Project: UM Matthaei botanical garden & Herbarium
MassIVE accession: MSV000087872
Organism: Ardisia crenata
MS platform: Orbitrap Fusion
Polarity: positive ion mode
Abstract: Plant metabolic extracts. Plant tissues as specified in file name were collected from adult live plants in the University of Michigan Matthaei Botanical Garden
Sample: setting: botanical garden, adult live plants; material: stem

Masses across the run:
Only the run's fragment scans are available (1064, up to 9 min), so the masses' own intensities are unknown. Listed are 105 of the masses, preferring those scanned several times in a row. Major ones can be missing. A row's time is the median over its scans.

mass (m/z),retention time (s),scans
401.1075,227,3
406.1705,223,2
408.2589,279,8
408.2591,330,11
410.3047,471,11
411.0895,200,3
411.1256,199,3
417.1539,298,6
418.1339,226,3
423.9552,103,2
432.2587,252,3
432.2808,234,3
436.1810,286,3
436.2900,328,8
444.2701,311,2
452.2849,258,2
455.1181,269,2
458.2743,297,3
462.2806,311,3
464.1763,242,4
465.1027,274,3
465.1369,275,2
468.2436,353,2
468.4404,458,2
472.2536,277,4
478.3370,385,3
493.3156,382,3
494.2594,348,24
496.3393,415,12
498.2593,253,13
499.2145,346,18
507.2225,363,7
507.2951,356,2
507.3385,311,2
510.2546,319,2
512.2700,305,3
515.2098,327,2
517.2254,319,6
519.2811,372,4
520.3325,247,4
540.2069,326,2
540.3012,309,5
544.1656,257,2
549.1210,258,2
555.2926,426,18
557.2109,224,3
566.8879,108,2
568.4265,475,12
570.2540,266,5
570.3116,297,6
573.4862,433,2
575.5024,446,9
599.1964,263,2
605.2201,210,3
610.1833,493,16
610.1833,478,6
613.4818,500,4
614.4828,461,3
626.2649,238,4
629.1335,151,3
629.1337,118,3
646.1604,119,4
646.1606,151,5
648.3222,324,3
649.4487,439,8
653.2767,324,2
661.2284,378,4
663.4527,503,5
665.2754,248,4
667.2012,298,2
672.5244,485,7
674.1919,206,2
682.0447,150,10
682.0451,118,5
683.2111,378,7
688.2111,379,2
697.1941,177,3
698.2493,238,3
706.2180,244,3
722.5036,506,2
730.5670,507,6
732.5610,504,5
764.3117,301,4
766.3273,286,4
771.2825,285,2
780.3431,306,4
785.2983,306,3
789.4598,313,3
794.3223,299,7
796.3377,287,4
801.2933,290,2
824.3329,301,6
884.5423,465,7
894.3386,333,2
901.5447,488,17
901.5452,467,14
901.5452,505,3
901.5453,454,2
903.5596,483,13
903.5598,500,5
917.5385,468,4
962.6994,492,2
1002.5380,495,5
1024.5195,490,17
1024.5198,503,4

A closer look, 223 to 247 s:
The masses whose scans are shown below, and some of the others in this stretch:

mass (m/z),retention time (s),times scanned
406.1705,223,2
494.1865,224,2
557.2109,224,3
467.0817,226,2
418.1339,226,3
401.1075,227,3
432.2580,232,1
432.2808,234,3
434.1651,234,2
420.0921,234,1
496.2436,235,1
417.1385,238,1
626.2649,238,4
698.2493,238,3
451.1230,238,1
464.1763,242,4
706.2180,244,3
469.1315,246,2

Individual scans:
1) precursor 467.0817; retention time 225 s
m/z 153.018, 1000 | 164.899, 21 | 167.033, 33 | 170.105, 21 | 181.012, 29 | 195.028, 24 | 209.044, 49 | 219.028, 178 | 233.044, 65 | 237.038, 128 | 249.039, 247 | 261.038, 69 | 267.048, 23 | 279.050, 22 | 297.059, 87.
Ion formula C20H19O13+; adduct and structure open. Confidence 1.00.
Peak assignments:
m/z 153.018 C7H5O4+
m/z 209.044 C10H9O5+
m/z 219.028 C11H7O5+
m/z 233.044 C12H9O5+
m/z 237.038 C11H9O6+
m/z 249.039 C12H9O6+

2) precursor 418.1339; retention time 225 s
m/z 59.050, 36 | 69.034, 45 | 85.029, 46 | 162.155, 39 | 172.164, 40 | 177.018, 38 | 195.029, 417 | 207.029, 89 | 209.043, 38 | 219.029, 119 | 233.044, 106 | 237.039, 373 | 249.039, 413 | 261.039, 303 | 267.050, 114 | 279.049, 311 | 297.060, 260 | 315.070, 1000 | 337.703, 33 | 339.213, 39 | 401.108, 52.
Likely formula C17H20O11 ([M+NH4]+, ion C17H24NO11+). Confidence 0.95.
Peak assignments:
m/z 69.034 C4H5O+
m/z 85.029 C4H5O2+
m/z 195.029 C9H7O5+
m/z 207.029 C10H7O5+
m/z 219.029 C11H7O5+
m/z 237.039 C11H9O6+
m/z 267.050 C12H11O7+
m/z 297.060 C13H13O8+
m/z 315.070 C13H15O9+
m/z 401.108 C17H21O11+ (loss of NH3)

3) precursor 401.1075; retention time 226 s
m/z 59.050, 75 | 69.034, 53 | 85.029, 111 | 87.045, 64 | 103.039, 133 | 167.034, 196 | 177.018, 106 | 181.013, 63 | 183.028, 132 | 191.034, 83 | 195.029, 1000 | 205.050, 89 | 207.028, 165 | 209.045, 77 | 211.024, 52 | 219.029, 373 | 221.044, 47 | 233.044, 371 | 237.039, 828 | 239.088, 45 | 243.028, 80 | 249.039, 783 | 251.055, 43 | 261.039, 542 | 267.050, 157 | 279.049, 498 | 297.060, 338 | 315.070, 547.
Elutes with scan 2, and the two masses fit one molecule, C17H20O11, as [M+NH4]+ there and [M+H]+ here. So this ion is probably C17H21O11+.
Peak assignments:
m/z 59.050 C3H7O+
m/z 69.034 C4H5O+
m/z 85.029 C4H5O2+
m/z 87.045 C4H7O2+
m/z 103.039 C4H7O3+
m/z 167.034 C8H7O4+
m/z 177.018 C9H5O4+
m/z 181.013 C8H5O5+
m/z 183.028 C8H7O5+
m/z 191.034 C10H7O4+
m/z 195.029 C9H7O5+
m/z 205.050 C11H9O4+
m/z 207.028 C10H7O5+
m/z 209.045 C10H9O5+
m/z 211.024 C9H7O6+
m/z 219.029 C11H7O5+
m/z 221.044 C11H9O5+
m/z 233.044 C12H9O5+
m/z 237.039 C11H9O6+
m/z 249.039 C12H9O6+
m/z 251.055 C12H11O6+
m/z 267.050 C12H11O7+
m/z 279.049 C13H11O7+
m/z 297.060 C13H13O8+

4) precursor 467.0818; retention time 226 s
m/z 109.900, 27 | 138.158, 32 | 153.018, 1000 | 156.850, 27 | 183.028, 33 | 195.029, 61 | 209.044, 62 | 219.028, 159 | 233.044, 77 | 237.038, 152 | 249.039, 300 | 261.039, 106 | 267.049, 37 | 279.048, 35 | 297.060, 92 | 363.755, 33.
Ion formula C20H19O13+; adduct and structure open. Confidence 1.00.
Peak assignments:
m/z 153.018 C7H5O4+
m/z 195.029 C9H7O5+
m/z 209.044 C10H9O5+
m/z 219.028 C11H7O5+
m/z 233.044 C12H9O5+
m/z 249.039 C12H9O6+
m/z 261.039 C13H9O6+
m/z 297.060 C13H13O8+

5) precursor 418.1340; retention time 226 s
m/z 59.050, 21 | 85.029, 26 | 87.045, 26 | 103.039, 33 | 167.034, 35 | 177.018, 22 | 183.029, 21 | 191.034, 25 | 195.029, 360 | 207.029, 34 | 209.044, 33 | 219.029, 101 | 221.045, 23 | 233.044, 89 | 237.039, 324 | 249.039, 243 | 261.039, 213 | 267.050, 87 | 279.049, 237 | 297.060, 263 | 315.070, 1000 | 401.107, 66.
Likely formula C17H20O11 ([M+NH4]+, ion C17H24NO11+). Confidence 0.95.
Peak assignments:
m/z 195.029 C9H7O5+
m/z 219.029 C11H7O5+
m/z 237.039 C11H9O6+
m/z 267.050 C12H11O7+
m/z 297.060 C13H13O8+
m/z 315.070 C13H15O9+

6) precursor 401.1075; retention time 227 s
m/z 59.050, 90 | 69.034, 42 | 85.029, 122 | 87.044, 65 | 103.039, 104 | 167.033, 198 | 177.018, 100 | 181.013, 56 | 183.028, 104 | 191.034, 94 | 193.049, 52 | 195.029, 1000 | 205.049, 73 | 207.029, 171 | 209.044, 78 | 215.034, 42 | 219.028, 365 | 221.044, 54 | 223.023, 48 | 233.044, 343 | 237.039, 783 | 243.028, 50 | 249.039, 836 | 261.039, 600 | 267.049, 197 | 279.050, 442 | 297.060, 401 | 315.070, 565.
Appears at about the same time as scan 2, and together they fit one molecule, C17H20O11, as [M+NH4]+ there and [M+H]+ here. So this ion is probably C17H21O11+.
Peak assignments:
m/z 59.050 C3H7O+
m/z 69.034 C4H5O+
m/z 85.029 C4H5O2+
m/z 87.044 C4H7O2+
m/z 103.039 C4H7O3+
m/z 167.033 C8H7O4+
m/z 177.018 C9H5O4+
m/z 181.013 C8H5O5+
m/z 183.028 C8H7O5+
m/z 191.034 C10H7O4+
m/z 193.049 C10H9O4+
m/z 195.029 C9H7O5+
m/z 205.049 C11H9O4+
m/z 207.029 C10H7O5+
m/z 209.044 C10H9O5+
m/z 215.034 C12H7O4+
m/z 219.028 C11H7O5+
m/z 221.044 C11H9O5+
m/z 233.044 C12H9O5+
m/z 237.039 C11H9O6+
m/z 249.039 C12H9O6+
m/z 279.050 C13H11O7+
m/z 297.060 C13H13O8+
m/z 315.070 C13H15O9+ (loss of C4H6O2)

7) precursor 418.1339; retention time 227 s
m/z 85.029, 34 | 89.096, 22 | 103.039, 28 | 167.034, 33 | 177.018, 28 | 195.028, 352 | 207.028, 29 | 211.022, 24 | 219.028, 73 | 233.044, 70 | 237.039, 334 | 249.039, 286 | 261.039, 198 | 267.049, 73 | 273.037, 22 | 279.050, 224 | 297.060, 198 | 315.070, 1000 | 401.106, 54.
Likely formula C17H20O11 ([M+NH4]+, ion C17H24NO11+). Confidence 0.95.
Peak assignments:
m/z 195.028 C9H7O5+
m/z 219.028 C11H7O5+
m/z 237.039 C11H9O6+
m/z 267.049 C12H11O7+
m/z 297.060 C13H13O8+
m/z 315.070 C13H15O9+

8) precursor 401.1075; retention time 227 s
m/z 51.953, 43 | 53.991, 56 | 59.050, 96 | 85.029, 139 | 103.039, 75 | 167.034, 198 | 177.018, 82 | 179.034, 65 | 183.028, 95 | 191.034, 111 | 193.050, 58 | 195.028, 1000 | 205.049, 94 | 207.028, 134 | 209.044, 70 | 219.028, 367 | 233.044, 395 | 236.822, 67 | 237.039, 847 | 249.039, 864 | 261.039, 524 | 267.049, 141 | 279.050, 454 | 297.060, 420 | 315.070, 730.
Comes out with scan 2, and together they fit one molecule, C17H20O11, as [M+NH4]+ there and [M+H]+ here. So this ion is probably C17H21O11+.
Peak assignments:
m/z 59.050 C3H7O+
m/z 85.029 C4H5O2+
m/z 103.039 C4H7O3+
m/z 167.034 C8H7O4+
m/z 177.018 C9H5O4+
m/z 179.034 C9H7O4+
m/z 183.028 C8H7O5+
m/z 191.034 C10H7O4+
m/z 193.050 C10H9O4+
m/z 195.028 C9H7O5+
m/z 205.049 C11H9O4+
m/z 207.028 C10H7O5+
m/z 209.044 C10H9O5+
m/z 219.028 C11H7O5+
m/z 233.044 C12H9O5+
m/z 237.039 C11H9O6+
m/z 249.039 C12H9O6+
m/z 267.049 C12H11O7+
m/z 279.050 C13H11O7+
m/z 297.060 C13H13O8+
m/z 315.070 C13H15O9+ (loss of C4H6O2)

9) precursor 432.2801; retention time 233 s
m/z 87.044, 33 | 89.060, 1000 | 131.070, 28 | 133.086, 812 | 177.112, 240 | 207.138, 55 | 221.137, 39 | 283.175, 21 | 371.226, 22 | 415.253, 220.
Likely Nonaethylene glycol, OCCOCCOCCOCCOCCOCCOCCOCCOCCO (C18H38O10, [M+NH4]+). Confidence 0.88. Class: Organooxygen compounds.
Peak assignments:
m/z 89.060 C4H9O2+ (piece *CCOCCO)
m/z 133.086 C6H13O3+ (piece *CCOCCOCCO)
m/z 177.112 C8H17O4+ (piece *CCOCCOCCOCCO)
m/z 207.138 C13H19O2+
m/z 415.253 C18H39O10+ (loss of NH3)
Ranked candidates for C18H38O10 [M+NH4]+:
Nonaethylene glycol, OCCOCCOCCOCCOCCOCCOCCOCCOCCO: 0.88
other: 0.12

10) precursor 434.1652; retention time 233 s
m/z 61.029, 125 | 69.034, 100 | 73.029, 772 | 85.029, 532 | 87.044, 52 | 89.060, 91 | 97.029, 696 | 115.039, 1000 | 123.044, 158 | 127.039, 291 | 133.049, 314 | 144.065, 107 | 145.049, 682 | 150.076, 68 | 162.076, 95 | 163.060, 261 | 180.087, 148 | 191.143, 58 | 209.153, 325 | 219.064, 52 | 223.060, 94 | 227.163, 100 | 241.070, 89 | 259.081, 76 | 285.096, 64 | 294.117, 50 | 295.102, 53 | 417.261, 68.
Likely formula C18H24O11 ([M+NH4]+, ion C18H28NO11+). Confidence 0.98. Class: Organooxygen compounds.
Peak assignments:
m/z 61.029 C2H5O2+
m/z 69.034 C4H5O+
m/z 73.029 C3H5O2+
m/z 85.029 C4H5O2+
m/z 87.044 C4H7O2+
m/z 89.060 C4H9O2+
m/z 97.029 C5H5O2+
m/z 115.039 C5H7O3+
m/z 123.044 C7H7O2+
m/z 127.039 C6H7O3+
m/z 133.049 C5H9O4+
m/z 145.049 C6H9O4+
m/z 150.076 C5H12NO4+
m/z 162.076 C6H12NO4+
m/z 163.060 C6H11O5+
m/z 180.087 C6H14NO5+
m/z 191.143 C13H19O+
m/z 209.153 C13H21O2+
m/z 219.064 C12H11O4+
m/z 223.060 C11H11O5+
m/z 227.163 C13H23O3+
m/z 241.070 C11H13O6+
m/z 259.081 C11H15O7+
m/z 285.096 C13H17O7+
m/z 295.102 C11H19O9+
Ranked candidates for C18H24O11 [M+NH4]+:
O=C(OC1OC(COC2OCC(O)C(O)C2O)C(O)C(O)C1O)c1ccccc1: 0.49
Paeonicluside, O=Cc1ccccc1OC1OC(COC2OCC(O)C(O)C2O)C(O)C(O)C1O: 0.07
other: 0.44

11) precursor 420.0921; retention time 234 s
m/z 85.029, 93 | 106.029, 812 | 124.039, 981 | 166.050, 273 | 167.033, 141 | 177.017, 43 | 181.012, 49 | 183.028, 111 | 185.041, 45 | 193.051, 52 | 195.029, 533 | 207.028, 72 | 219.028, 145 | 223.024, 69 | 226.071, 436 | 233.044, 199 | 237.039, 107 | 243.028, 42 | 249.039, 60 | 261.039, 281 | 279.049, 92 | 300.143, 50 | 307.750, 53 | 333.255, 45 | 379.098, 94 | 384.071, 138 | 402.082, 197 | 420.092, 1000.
Precursor ion composition C19H18NO10+; no structure assigned.
Peak assignments:
m/z 85.029 C4H5O2+
m/z 106.029 C6H4NO+
m/z 124.039 C6H6NO2+
m/z 166.050 C8H8NO3+
m/z 167.033 C8H7O4+
m/z 177.017 C9H5O4+
m/z 181.012 C8H5O5+
m/z 183.028 C8H7O5+
m/z 193.051 C10H9O4+
m/z 195.029 C9H7O5+
m/z 207.028 C10H7O5+
m/z 219.028 C11H7O5+
m/z 223.024 C10H7O6+
m/z 226.071 C10H12NO5+
m/z 233.044 C12H9O5+
m/z 237.039 C11H9O6+
m/z 243.028 C13H7O5+
m/z 249.039 C12H9O6+
m/z 261.039 C13H9O6+
m/z 384.071 C19H14NO8+ (loss of 2 H2O)
m/z 402.082 C19H16NO9+ (loss of H2O)
m/z 420.092 C19H18NO10+ (precursor)

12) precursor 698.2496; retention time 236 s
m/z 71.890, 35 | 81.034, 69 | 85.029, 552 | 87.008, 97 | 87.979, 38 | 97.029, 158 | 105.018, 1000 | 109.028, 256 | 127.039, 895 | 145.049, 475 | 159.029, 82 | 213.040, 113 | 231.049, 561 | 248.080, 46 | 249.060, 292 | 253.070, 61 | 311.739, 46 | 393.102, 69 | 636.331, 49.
Likely formula C28H40O19 ([M+NH4]+, ion C28H44NO19+). Confidence 0.99.
Peak assignments:
m/z 81.034 C5H5O+
m/z 85.029 C4H5O2+
m/z 87.008 C3H3O3+
m/z 97.029 C5H5O2+
m/z 105.018 C3H5O4+
m/z 109.028 C6H5O2+
m/z 127.039 C6H7O3+
m/z 145.049 C6H9O4+
m/z 159.029 C6H7O5+
m/z 213.040 C9H9O6+
m/z 231.049 C9H11O7+
m/z 249.060 C9H13O8+
m/z 393.102 C15H21O12+

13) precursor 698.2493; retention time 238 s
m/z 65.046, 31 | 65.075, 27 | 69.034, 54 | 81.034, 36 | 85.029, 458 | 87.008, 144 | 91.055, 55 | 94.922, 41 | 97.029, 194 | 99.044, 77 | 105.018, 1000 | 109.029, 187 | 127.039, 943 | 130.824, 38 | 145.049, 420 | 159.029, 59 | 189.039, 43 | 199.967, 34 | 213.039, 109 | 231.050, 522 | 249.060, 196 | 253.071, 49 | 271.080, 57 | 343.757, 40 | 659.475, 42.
Ion formula C28H44NO19+; adduct and structure open. Confidence 0.99.
Peak assignments:
m/z 69.034 C4H5O+
m/z 85.029 C4H5O2+
m/z 87.008 C3H3O3+
m/z 91.055 C7H7+
m/z 97.029 C5H5O2+
m/z 99.044 C5H7O2+
m/z 105.018 C3H5O4+
m/z 109.029 C6H5O2+
m/z 127.039 C6H7O3+
m/z 145.049 C6H9O4+
m/z 159.029 C6H7O5+
m/z 189.039 C7H9O6+
m/z 213.039 C9H9O6+
m/z 231.050 C9H11O7+
m/z 249.060 C9H13O8+
m/z 253.071 C12H13O6+

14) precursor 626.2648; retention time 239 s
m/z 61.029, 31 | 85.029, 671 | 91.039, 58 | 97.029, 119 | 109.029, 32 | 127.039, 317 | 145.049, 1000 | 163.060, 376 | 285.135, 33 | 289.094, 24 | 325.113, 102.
Ion formula C26H44NO16+; adduct and structure open. Confidence 1.00. Class: Organooxygen compounds.
Peak assignments:
m/z 85.029 C4H5O2+
m/z 91.039 C3H7O3+
m/z 97.029 C5H5O2+
m/z 127.039 C6H7O3+
m/z 145.049 C6H9O4+
m/z 163.060 C6H11O5+
m/z 325.113 C12H21O10+

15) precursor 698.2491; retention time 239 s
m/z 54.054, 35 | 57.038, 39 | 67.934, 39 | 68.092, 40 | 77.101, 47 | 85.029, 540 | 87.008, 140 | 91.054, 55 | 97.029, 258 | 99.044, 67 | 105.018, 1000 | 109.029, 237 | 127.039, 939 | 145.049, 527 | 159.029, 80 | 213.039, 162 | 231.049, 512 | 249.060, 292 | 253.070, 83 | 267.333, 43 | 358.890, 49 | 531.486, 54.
Likely formula C28H40O19 ([M+NH4]+, ion C28H44NO19+). Confidence 0.99.
Peak assignments:
m/z 85.029 C4H5O2+
m/z 87.008 C3H3O3+
m/z 91.054 C7H7+
m/z 97.029 C5H5O2+
m/z 99.044 C5H7O2+
m/z 105.018 C3H5O4+
m/z 109.029 C6H5O2+
m/z 127.039 C6H7O3+
m/z 145.049 C6H9O4+
m/z 159.029 C6H7O5+
m/z 213.039 C9H9O6+
m/z 231.049 C9H11O7+
m/z 253.070 C12H13O6+

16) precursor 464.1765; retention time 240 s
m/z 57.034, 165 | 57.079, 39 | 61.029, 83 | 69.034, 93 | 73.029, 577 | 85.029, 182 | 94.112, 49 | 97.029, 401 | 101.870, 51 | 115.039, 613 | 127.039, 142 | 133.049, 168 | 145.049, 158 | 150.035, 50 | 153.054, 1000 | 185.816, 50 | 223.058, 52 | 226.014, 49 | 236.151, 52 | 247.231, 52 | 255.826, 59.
Neutral formula C19H26O12 ([M+NH4]+); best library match Gaultherin, SMILES COC(=O)c1ccccc1OC1OC(COC2OCC(O)C(O)C2O)C(O)C(O)C1O. Stereochemistry is not determined. Compound class: Organic oxygen compounds / Organooxygen compounds.
Peak assignments:
m/z 57.034 C3H5O+
m/z 61.029 C2H5O2+
m/z 69.034 C4H5O+
m/z 73.029 C3H5O2+
m/z 85.029 C4H5O2+
m/z 97.029 C5H5O2+
m/z 115.039 C5H7O3+
m/z 127.039 C6H7O3+
m/z 133.049 C5H9O4+
m/z 145.049 C6H9O4+
m/z 153.054 C8H9O3+

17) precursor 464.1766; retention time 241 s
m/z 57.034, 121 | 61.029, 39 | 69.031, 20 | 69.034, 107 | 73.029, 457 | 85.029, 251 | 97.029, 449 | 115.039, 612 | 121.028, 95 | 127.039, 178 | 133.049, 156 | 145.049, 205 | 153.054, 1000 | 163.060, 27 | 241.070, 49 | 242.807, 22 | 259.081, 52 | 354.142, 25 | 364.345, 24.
[M+NH4]+ of Gaultherin (C19H26O12); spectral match. O(CC1OC(Oc2ccccc2C(=O)OC)C(O)C(O)C1O)C1OCC(O)C(O)C1O No standard was run, so an isomer is possible. Class: Organooxygen compounds.
Peak assignments:
m/z 57.034 C3H5O+
m/z 61.029 C2H5O2+
m/z 69.034 C4H5O+
m/z 73.029 C3H5O2+
m/z 85.029 C4H5O2+
m/z 97.029 C5H5O2+
m/z 115.039 C5H7O3+
m/z 121.028 C7H5O2+
m/z 127.039 C6H7O3+
m/z 133.049 C5H9O4+
m/z 145.049 C6H9O4+
m/z 153.054 C8H9O3+
m/z 163.060 C6H11O5+
m/z 241.070 C11H13O6+
m/z 259.081 C11H15O7+

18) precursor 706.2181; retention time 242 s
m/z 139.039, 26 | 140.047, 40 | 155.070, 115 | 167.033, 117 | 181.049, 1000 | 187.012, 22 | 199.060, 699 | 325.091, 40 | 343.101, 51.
Likely formula C29H36O19 ([M+NH4]+, ion C29H40NO19+). Confidence 0.97. Class: Tannins.
Peak assignments:
m/z 155.070 C8H11O3+
m/z 167.033 C8H7O4+
m/z 181.049 C9H9O4+
m/z 199.060 C9H11O5+
m/z 325.091 C15H17O8+
m/z 343.101 C15H19O9+

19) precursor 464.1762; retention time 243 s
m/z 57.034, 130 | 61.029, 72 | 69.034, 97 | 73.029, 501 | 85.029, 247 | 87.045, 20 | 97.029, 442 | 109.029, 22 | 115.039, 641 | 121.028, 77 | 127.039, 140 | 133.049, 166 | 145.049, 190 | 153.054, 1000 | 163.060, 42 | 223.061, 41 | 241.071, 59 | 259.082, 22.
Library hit: Gaultherin; C19H26O12; [M+NH4]+; O(CC1OC(Oc2ccccc2C(=O)OC)C(O)C(O)C1O)C1OCC(O)C(O)C1O. Isomers are not excluded. Class: Organic oxygen compounds > Organooxygen compounds.
Peak assignments:
m/z 57.034 C3H5O+
m/z 61.029 C2H5O2+
m/z 69.034 C4H5O+
m/z 73.029 C3H5O2+
m/z 85.029 C4H5O2+
m/z 87.045 C4H7O2+
m/z 97.029 C5H5O2+
m/z 109.029 C6H5O2+
m/z 115.039 C5H7O3+
m/z 121.028 C7H5O2+
m/z 127.039 C6H7O3+
m/z 133.049 C5H9O4+
m/z 145.049 C6H9O4+
m/z 153.054 C8H9O3+
m/z 163.060 C6H11O5+
m/z 223.061 C11H11O5+
m/z 241.071 C11H13O6+
m/z 259.082 C11H15O7+

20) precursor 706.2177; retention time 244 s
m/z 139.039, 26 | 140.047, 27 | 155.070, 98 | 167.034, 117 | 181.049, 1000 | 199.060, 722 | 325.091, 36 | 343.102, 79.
Likely formula C29H36O19 ([M+NH4]+, ion C29H40NO19+). Confidence 0.97. Class: Tannins.
Peak assignments:
m/z 155.070 C8H11O3+
m/z 167.034 C8H7O4+
m/z 181.049 C9H9O4+
m/z 199.060 C9H11O5+
m/z 343.102 C15H19O9+

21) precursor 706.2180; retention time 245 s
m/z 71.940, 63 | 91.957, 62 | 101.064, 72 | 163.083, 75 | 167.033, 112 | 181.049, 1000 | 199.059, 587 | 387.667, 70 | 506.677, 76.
Likely formula C29H36O19 ([M+NH4]+, ion C29H40NO19+). Confidence 0.94. Class: Tannins.
Peak assignments:
m/z 167.033 C8H7O4+
m/z 181.049 C9H9O4+
m/z 199.059 C9H11O5+

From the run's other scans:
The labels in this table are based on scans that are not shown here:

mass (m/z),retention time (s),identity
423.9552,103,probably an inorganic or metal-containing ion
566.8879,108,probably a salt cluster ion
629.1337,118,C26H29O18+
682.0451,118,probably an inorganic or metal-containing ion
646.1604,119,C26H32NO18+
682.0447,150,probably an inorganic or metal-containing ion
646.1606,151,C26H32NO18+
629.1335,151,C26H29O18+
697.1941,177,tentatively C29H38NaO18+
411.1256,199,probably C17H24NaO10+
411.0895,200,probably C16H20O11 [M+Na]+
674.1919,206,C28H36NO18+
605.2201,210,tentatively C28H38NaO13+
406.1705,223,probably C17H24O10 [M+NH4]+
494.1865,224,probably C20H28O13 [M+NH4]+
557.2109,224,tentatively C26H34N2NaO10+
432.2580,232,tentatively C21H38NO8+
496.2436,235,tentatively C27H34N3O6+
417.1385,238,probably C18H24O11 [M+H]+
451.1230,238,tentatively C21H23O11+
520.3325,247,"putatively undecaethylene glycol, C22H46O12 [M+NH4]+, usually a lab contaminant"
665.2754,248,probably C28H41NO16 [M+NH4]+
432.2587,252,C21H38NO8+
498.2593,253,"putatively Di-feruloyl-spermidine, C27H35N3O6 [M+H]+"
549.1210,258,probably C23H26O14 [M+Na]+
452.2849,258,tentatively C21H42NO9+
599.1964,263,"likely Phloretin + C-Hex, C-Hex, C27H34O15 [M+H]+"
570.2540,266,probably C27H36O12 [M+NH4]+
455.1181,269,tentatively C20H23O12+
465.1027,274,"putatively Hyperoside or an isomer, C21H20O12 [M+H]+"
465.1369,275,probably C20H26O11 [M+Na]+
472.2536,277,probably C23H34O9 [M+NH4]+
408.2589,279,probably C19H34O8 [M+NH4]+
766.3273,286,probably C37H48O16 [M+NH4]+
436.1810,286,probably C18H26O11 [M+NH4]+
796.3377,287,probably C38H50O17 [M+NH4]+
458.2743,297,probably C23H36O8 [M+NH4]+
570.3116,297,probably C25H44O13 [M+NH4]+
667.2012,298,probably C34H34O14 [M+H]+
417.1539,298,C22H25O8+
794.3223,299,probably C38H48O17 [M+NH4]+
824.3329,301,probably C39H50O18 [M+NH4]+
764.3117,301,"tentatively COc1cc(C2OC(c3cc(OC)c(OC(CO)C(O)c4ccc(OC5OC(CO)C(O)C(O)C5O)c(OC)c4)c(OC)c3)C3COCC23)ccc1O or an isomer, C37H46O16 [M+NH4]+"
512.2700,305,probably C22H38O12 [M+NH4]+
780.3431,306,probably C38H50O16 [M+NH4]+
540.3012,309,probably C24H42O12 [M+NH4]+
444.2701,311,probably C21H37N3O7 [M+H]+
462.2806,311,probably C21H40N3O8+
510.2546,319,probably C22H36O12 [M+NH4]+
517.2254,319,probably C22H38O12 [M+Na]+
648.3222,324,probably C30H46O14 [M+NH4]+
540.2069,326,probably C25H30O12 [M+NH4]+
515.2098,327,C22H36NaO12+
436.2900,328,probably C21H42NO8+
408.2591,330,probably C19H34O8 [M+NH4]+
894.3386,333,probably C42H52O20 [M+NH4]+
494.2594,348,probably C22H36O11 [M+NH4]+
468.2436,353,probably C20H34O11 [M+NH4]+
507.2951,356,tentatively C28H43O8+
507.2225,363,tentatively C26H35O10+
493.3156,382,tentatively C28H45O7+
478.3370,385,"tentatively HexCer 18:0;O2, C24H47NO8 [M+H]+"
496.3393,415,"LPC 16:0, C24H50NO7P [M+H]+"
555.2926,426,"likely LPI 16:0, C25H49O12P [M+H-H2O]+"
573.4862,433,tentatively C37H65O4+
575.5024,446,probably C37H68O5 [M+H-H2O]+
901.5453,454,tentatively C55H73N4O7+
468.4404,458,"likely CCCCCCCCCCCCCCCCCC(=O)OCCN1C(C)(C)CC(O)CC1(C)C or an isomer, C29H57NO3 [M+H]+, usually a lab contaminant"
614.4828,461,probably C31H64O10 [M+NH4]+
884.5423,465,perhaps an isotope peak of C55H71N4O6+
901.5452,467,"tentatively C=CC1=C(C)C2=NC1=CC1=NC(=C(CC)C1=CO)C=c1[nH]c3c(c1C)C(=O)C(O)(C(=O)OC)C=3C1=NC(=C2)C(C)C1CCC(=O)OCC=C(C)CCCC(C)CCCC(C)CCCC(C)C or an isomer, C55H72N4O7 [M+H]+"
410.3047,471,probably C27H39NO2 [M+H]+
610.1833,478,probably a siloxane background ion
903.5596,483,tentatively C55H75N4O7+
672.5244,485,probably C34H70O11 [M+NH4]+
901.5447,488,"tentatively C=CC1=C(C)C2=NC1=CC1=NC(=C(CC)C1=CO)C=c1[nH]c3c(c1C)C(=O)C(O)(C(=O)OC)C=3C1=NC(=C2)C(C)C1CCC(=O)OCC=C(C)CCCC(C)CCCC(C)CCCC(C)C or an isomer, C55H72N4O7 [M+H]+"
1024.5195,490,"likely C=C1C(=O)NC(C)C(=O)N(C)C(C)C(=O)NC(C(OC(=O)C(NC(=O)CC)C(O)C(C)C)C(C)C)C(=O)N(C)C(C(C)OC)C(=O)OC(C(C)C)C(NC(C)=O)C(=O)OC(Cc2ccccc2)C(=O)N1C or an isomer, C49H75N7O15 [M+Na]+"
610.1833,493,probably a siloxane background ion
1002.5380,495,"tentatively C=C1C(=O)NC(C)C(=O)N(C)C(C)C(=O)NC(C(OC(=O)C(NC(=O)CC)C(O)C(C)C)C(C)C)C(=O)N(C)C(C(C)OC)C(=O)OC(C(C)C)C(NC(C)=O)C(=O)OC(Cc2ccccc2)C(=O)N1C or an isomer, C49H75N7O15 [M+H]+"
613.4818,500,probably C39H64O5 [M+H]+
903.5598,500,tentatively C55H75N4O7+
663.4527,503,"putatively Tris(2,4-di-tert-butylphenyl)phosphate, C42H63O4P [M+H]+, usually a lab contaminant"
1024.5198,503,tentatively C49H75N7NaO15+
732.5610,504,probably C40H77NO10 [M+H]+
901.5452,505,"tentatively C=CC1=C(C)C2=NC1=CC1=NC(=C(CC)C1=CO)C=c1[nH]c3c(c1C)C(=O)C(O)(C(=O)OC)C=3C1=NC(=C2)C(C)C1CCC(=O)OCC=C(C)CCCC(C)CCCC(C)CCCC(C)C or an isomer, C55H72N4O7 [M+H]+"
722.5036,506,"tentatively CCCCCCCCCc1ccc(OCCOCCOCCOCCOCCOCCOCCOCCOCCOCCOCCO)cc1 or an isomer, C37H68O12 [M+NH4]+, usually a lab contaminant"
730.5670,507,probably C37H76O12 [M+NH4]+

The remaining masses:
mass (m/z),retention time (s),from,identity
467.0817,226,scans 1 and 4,C20H19O13+
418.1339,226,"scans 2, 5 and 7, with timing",probably [M+NH4]+ of the molecule that gives 401.1075 (C17H20O11)
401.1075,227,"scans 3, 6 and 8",probably C17H20O11 [M+H]+
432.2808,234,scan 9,"likely Nonaethylene glycol, C18H38O10 [M+NH4]+, usually a lab contaminant"
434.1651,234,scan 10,probably C18H24O11 [M+NH4]+
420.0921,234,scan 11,C19H18NO10+
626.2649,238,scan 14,C26H44NO16+
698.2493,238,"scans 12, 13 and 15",probably C28H40O19 [M+NH4]+
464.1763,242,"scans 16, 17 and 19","putatively Gaultherin or an isomer, C19H26O12 [M+NH4]+"
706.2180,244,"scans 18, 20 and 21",probably C29H36O19 [M+NH4]+
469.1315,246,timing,probably [M+Na]+ of the molecule that gives 464.1763 (putatively Gaultherin or an isomer)
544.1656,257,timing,probably [M+NH4]+ of the molecule that gives 549.1210 (C23H26O14)
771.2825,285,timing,probably [M+Na]+ of the molecule that gives 766.3273 (C37H48O16)
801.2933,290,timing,probably [M+Na]+ of the molecule that gives 796.3377 (C38H50O17)
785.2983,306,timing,probably [M+Na]+ of the molecule that gives 780.3431 (C38H50O16)
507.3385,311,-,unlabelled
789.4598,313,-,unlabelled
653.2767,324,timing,probably [M+Na]+ of the molecule that gives 648.3222 (C30H46O14)
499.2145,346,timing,probably [M+Na]+ of the molecule that gives 494.2594 (C22H36O11)
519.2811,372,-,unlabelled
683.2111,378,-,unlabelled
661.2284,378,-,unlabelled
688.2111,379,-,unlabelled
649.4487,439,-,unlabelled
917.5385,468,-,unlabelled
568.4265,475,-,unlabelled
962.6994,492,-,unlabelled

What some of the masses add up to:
- At 227 s, 2 masses probably come from one molecule, C17H20O11: 401.1075 [M+H]+ and 418.1339 [M+NH4]+.
- At 242 s, 2 masses probably come from one molecule, putatively Gaultherin or an isomer (C19H26O12): 464.1763 [M+NH4]+ and 469.1315 [M+Na]+.
- At 258 s, 2 masses probably come from one molecule, C23H26O14: 549.1210 [M+Na]+ and 544.1656 [M+NH4]+.
- At 286 s, 2 masses probably come from one molecule, C37H48O16: 766.3273 [M+NH4]+ and 771.2825 [M+Na]+.
- At 287 s, 2 masses probably come from one molecule, C38H50O17: 796.3377 [M+NH4]+ and 801.2933 [M+Na]+.
- At 306 s, 2 masses probably come from one molecule, C38H50O16: 780.3431 [M+NH4]+ and 785.2983 [M+Na]+.
- At 324 s, 2 masses probably come from one molecule, C30H46O14: 648.3222 [M+NH4]+ and 653.2767 [M+Na]+.
- At 348 s, 2 masses probably come from one molecule, C22H36O11: 494.2594 [M+NH4]+ and 499.2145 [M+Na]+.